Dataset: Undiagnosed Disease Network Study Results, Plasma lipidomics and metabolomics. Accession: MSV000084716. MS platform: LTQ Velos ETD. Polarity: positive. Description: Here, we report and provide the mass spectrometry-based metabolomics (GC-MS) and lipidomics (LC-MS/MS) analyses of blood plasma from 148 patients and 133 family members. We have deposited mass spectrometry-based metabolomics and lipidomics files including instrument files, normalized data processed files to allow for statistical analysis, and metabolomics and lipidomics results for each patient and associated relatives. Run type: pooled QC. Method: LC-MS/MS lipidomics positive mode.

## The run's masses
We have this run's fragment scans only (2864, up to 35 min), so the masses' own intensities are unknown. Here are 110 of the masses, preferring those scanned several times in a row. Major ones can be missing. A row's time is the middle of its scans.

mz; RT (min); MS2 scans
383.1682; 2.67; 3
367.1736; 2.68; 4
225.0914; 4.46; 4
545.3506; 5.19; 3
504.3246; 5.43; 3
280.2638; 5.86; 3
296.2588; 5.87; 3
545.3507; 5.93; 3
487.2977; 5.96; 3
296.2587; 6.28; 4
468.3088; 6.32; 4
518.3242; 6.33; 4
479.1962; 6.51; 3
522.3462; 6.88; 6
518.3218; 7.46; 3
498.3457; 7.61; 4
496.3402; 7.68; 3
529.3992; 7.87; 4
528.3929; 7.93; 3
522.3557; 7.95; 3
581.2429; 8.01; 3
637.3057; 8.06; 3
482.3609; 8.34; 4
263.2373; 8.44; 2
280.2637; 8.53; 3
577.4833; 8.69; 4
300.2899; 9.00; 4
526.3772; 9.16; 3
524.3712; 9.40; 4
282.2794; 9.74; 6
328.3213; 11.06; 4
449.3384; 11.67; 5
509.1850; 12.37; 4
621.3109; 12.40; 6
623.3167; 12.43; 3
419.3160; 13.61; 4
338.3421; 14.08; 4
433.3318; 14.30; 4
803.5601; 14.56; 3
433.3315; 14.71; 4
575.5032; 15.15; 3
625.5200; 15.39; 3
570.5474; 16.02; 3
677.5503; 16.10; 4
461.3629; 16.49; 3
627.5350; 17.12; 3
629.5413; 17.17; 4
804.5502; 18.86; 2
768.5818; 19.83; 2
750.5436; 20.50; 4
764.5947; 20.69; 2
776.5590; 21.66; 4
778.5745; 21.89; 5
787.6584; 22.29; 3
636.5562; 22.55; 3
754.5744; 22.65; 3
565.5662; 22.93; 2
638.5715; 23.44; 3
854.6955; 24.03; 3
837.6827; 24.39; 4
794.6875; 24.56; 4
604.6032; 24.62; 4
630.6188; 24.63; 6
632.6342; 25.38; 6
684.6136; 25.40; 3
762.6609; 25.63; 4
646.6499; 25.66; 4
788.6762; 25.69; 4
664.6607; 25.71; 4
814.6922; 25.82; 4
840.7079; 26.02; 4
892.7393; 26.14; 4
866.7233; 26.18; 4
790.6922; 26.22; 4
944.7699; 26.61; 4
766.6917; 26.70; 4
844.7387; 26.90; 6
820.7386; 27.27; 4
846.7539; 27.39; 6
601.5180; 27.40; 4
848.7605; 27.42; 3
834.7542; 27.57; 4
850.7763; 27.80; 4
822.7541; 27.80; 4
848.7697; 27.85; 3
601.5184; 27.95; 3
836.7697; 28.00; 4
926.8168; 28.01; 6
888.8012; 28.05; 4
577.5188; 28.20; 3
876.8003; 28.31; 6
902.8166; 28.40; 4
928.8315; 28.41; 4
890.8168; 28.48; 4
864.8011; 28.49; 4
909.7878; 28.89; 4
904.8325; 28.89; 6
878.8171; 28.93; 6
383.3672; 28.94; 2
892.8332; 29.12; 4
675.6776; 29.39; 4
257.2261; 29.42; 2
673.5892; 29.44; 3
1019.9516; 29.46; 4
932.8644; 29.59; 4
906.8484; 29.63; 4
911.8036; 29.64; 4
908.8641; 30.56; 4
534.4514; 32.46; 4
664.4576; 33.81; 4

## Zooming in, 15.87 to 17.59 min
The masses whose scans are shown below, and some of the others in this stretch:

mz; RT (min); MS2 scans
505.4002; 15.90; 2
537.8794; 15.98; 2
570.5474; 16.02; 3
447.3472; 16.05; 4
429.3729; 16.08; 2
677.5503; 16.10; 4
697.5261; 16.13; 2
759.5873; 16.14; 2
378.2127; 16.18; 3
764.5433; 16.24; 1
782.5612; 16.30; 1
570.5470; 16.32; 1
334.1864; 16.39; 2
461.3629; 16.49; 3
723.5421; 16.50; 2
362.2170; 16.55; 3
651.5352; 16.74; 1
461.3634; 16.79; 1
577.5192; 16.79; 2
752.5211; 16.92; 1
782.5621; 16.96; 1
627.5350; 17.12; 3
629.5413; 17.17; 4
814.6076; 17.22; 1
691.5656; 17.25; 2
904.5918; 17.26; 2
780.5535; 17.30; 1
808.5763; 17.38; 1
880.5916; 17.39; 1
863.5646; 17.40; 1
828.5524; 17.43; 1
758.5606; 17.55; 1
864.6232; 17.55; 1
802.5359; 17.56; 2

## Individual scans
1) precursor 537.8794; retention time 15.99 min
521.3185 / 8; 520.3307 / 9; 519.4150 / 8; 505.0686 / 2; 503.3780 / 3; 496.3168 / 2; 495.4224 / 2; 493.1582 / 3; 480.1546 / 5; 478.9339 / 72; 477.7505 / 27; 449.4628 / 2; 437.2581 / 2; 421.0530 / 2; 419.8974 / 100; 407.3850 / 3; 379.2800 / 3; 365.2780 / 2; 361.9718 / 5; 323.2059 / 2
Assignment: Likely inorganic or metal-containing ion.

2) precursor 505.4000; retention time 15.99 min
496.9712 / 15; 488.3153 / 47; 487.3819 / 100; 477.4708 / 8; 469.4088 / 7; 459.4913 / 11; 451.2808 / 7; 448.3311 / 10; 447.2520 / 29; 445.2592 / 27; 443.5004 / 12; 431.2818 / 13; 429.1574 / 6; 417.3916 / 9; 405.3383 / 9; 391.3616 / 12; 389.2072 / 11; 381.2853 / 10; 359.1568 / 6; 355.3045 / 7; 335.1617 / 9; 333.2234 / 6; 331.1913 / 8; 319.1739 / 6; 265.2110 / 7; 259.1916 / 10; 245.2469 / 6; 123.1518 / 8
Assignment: Tentative composition C30H53N2O4+. A better scan would help confirm this.

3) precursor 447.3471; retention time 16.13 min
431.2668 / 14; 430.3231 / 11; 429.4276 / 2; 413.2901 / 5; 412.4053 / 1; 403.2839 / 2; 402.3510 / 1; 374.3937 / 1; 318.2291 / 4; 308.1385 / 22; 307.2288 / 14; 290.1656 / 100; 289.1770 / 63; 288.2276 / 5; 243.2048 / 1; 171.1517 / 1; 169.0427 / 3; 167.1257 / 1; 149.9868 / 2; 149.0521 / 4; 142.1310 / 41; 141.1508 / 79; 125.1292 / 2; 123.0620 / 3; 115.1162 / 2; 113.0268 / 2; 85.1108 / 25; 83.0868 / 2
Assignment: Tentative composition C28H47O4+. A better scan would help confirm this. Much of the strong signal is not assigned to this ion.

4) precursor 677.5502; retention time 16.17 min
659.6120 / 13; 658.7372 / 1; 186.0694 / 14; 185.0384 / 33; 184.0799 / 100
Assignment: Tentative composition C37H76N2O6P+. The selected precursor is its M+2 isotope peak.

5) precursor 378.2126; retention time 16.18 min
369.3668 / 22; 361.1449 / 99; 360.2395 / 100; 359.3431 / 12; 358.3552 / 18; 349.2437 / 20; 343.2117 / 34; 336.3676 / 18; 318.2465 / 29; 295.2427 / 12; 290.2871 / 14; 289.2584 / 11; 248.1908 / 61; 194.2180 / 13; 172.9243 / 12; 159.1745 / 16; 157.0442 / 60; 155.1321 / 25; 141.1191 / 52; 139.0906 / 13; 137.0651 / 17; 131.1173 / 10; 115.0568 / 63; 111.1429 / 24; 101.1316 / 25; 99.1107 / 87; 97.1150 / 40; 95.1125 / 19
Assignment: Tentative composition C17H32NO8+. A better scan would help confirm this. Much of the strong signal is not assigned to this ion.

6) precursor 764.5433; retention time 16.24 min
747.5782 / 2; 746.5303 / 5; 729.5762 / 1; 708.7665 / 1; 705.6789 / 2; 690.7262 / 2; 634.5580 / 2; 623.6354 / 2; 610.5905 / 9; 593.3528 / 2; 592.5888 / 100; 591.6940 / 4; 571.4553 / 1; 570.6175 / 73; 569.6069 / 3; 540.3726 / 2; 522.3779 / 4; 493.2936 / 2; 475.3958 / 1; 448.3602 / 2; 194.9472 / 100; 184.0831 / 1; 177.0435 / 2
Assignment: Tentative composition C40H79NO10P+. A better scan would help confirm this. Much of the strong signal is not assigned to this ion.

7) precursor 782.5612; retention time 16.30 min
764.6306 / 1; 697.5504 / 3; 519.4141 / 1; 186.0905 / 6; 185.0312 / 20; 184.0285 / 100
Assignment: Tentative composition C44H79NO8P+. The selected precursor is its M+2 isotope peak.

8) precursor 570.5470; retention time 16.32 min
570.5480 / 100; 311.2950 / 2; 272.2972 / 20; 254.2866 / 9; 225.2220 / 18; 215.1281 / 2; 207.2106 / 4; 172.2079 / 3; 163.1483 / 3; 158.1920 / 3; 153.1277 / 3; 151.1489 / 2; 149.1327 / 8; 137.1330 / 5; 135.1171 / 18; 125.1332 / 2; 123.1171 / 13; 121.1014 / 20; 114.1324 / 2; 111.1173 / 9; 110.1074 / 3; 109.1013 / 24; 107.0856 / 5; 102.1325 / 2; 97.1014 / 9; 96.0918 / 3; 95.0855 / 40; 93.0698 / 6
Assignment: Small ions: 163.1483 C12H19+, 153.1277 C10H17O+, 151.1489 C11H19+, 149.1327 C11H17+, 137.1330 C10H17+, 135.1171 C10H15+, 123.1171 C9H15+, 121.1014 C9H13+, 111.1173 C8H15+, 109.1013 C8H13+, 107.0856 C8H11+, 97.1014 C7H13+, 95.0855 C7H11+, 93.0698 C7H9+. Ranked ion formulas (unconfirmed): C35H72NO4+, score 0.46.

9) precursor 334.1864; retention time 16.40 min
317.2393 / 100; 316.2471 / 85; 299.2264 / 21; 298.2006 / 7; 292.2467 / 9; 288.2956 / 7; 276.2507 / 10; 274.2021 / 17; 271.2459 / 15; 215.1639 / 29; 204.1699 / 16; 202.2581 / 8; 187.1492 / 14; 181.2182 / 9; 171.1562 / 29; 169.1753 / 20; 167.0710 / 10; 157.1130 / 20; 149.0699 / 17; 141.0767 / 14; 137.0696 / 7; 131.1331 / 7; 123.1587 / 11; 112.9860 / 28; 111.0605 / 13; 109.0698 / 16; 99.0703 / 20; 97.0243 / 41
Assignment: Small ions: 141.0767 C5H9N4O+.

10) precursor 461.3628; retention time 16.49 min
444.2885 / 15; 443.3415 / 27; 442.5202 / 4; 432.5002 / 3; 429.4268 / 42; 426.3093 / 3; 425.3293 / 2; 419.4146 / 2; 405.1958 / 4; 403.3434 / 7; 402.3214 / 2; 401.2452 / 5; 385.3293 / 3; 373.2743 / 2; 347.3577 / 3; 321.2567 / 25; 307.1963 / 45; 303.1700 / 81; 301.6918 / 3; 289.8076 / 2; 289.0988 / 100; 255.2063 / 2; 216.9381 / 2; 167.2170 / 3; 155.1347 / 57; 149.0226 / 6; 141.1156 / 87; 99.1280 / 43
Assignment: The ion is C29H49O4+. A better scan would help confirm this. Much of the strong signal is not assigned to this ion.

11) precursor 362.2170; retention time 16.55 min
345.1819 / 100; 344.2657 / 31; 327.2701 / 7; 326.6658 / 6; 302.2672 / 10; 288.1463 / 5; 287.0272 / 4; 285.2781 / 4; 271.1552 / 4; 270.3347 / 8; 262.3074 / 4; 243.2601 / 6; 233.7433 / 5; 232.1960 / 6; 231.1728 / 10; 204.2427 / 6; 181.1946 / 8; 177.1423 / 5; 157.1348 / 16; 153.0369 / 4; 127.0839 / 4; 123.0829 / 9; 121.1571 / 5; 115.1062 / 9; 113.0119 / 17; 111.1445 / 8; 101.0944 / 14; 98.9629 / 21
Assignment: The ion is C17H32NO7+. A better scan would help confirm this.

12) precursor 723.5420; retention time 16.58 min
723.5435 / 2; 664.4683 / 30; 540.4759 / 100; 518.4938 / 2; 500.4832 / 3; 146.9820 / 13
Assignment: A weak lead: SM 34:2;O2, C39H77N2O6P, [M+Na]+.
Fragment ions:
146.9820 C2H5NaO4P+
664.4683 C36H68NNaO6P+ (C3H9N lost)
723.5435 C39H77N2NaO6P+ precursor

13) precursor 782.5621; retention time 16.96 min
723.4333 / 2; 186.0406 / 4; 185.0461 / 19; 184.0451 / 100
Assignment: Tentative composition C44H79NO8P+. The selected precursor is its M+2 isotope peak.

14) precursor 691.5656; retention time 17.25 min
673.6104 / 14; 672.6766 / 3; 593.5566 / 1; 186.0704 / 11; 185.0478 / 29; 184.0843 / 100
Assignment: Likely inorganic or metal-containing ion. A better scan would help confirm this.

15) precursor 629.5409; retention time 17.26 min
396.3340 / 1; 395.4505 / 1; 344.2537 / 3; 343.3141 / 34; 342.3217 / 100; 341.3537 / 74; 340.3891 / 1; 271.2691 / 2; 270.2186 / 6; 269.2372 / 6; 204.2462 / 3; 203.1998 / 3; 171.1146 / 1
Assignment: Tentative composition C41H71O4+. The selected precursor is its M+2 isotope peak.

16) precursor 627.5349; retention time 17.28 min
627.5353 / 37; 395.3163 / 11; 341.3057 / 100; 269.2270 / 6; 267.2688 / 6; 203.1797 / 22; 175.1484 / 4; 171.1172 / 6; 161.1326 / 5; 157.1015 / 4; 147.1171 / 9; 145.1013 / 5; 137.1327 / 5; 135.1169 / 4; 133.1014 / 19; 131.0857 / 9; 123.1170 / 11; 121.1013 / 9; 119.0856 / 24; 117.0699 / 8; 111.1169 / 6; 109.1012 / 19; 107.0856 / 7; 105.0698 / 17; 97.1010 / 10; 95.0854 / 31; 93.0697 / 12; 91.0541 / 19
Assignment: Tentative composition C41H71O4+.
Fragment ions:
91.0541 C7H7+
93.0697 C7H9+
95.0854 C7H11+
97.1010 C7H13+
105.0698 C8H9+
107.0856 C8H11+
109.1012 C8H13+
111.1169 C8H15+
117.0699 C9H9+
119.0856 C9H11+
121.1013 C9H13+
123.1170 C9H15+
131.0857 C10H11+
133.1014 C10H13+
135.1169 C10H15+
137.1327 C10H17+
145.1013 C11H13+
147.1171 C11H15+
161.1326 C12H17+
171.1172 C13H15+
203.1797 C15H23+
267.2688 C18H35O+
269.2270 C20H29+
341.3057 C21H41O3+
395.3163 C24H43O4+
627.5353 C41H71O4+ precursor

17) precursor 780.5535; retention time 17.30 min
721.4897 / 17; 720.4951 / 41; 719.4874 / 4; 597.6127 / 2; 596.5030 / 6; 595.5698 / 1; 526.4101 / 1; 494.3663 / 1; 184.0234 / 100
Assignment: Likely formula C44H78NO8P ([M+H]+, ion C44H79NO8P+).
Fragment ions:
184.0234 C7H6NO5+
720.4951 C41H71NO7P+ (C3H8O lost)

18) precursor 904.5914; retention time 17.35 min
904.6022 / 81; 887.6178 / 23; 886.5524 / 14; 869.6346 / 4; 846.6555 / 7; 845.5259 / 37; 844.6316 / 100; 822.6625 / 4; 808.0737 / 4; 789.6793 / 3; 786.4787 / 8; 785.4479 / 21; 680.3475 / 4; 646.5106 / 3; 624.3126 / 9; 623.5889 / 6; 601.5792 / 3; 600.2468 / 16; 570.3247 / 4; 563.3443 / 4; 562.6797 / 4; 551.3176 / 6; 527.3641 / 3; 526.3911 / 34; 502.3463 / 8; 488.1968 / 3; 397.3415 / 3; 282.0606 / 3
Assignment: Tentative composition C47H87NO13P+. A better scan would help confirm this. Much of the strong signal is not assigned to this ion.

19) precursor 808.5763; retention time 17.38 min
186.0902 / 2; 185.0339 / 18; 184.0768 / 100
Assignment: Probably PC 38:6, C46H80NO8P, as [M+H]+. The selected precursor is its M+2 isotope peak.

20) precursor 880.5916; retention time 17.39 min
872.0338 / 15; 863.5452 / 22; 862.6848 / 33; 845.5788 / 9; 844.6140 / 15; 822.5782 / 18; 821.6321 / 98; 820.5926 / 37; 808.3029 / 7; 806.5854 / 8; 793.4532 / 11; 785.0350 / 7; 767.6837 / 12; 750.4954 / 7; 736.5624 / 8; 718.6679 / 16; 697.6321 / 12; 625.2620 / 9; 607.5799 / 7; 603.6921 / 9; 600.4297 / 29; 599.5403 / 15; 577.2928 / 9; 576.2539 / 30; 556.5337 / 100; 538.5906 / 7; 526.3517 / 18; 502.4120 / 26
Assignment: Tentative composition C45H87NO13P+.

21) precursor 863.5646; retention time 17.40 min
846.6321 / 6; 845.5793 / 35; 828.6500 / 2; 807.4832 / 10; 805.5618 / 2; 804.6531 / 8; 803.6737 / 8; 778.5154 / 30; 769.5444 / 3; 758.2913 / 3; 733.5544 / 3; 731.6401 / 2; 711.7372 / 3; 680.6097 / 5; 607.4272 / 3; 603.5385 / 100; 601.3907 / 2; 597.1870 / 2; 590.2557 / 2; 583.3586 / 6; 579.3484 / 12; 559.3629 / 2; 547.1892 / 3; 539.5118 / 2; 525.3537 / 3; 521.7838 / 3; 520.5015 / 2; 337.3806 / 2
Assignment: Tentative composition C45H84O13P+.

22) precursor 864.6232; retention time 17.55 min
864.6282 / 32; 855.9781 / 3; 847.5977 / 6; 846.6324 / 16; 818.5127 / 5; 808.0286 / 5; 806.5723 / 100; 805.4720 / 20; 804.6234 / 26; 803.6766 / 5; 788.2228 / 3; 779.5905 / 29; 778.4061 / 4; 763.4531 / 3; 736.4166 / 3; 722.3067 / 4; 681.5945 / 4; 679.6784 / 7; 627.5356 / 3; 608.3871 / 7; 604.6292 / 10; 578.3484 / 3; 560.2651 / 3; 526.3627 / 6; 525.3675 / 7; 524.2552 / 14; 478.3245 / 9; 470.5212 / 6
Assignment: Tentative composition C46H90NO11S+. A better scan would help confirm this. Much of the strong signal is not assigned to this ion.

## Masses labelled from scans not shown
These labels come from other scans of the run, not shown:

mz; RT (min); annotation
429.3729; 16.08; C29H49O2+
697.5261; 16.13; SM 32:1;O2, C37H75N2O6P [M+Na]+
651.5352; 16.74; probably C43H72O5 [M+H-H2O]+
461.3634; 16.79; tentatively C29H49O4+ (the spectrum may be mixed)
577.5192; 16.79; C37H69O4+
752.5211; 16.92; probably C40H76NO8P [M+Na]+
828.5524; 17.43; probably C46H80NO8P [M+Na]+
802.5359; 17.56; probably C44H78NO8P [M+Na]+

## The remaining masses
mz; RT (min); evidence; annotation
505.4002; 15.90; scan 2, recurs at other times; tentatively C30H53N2O4+ (perhaps background, or a peak's tail)
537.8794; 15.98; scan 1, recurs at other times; probably an inorganic or metal-containing ion (perhaps background, or a peak's tail)
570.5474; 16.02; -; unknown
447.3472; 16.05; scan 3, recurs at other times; tentatively C28H47O4+ (the spectrum may be mixed) (perhaps background, or a peak's tail)
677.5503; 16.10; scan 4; perhaps an isotope peak of C37H76N2O6P+
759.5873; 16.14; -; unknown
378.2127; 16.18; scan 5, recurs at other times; tentatively C17H32NO8+ (the spectrum may be mixed) (perhaps background, or a peak's tail)
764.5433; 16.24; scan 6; tentatively C40H79NO10P+ (the spectrum may be mixed)
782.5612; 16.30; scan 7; perhaps an isotope peak of C44H79NO8P+
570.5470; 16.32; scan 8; unknown
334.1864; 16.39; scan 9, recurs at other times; unknown (perhaps background, or a peak's tail)
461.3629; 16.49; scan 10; probably C29H49O4+ (the spectrum may be mixed)
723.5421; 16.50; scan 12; tentatively SM 34:2;O2, C39H77N2O6P [M+Na]+
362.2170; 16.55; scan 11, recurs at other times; probably C17H32NO7+ (perhaps background, or a peak's tail)
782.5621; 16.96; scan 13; perhaps an isotope peak of C44H79NO8P+
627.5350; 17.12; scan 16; tentatively C41H71O4+
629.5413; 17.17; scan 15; perhaps an isotope peak of C41H71O4+
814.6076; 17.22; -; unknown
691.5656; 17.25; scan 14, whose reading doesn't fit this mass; unknown
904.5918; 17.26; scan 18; tentatively C47H87NO13P+ (the spectrum may be mixed)
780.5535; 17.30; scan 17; probably C44H78NO8P [M+H]+
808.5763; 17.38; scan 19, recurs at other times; perhaps an isotope peak of C46H81NO8P+ (perhaps background, or a peak's tail)
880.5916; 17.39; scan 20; tentatively C45H87NO13P+
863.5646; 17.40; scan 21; tentatively C45H84O13P+
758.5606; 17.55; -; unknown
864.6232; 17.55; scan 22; tentatively C46H90NO11S+ (the spectrum may be mixed)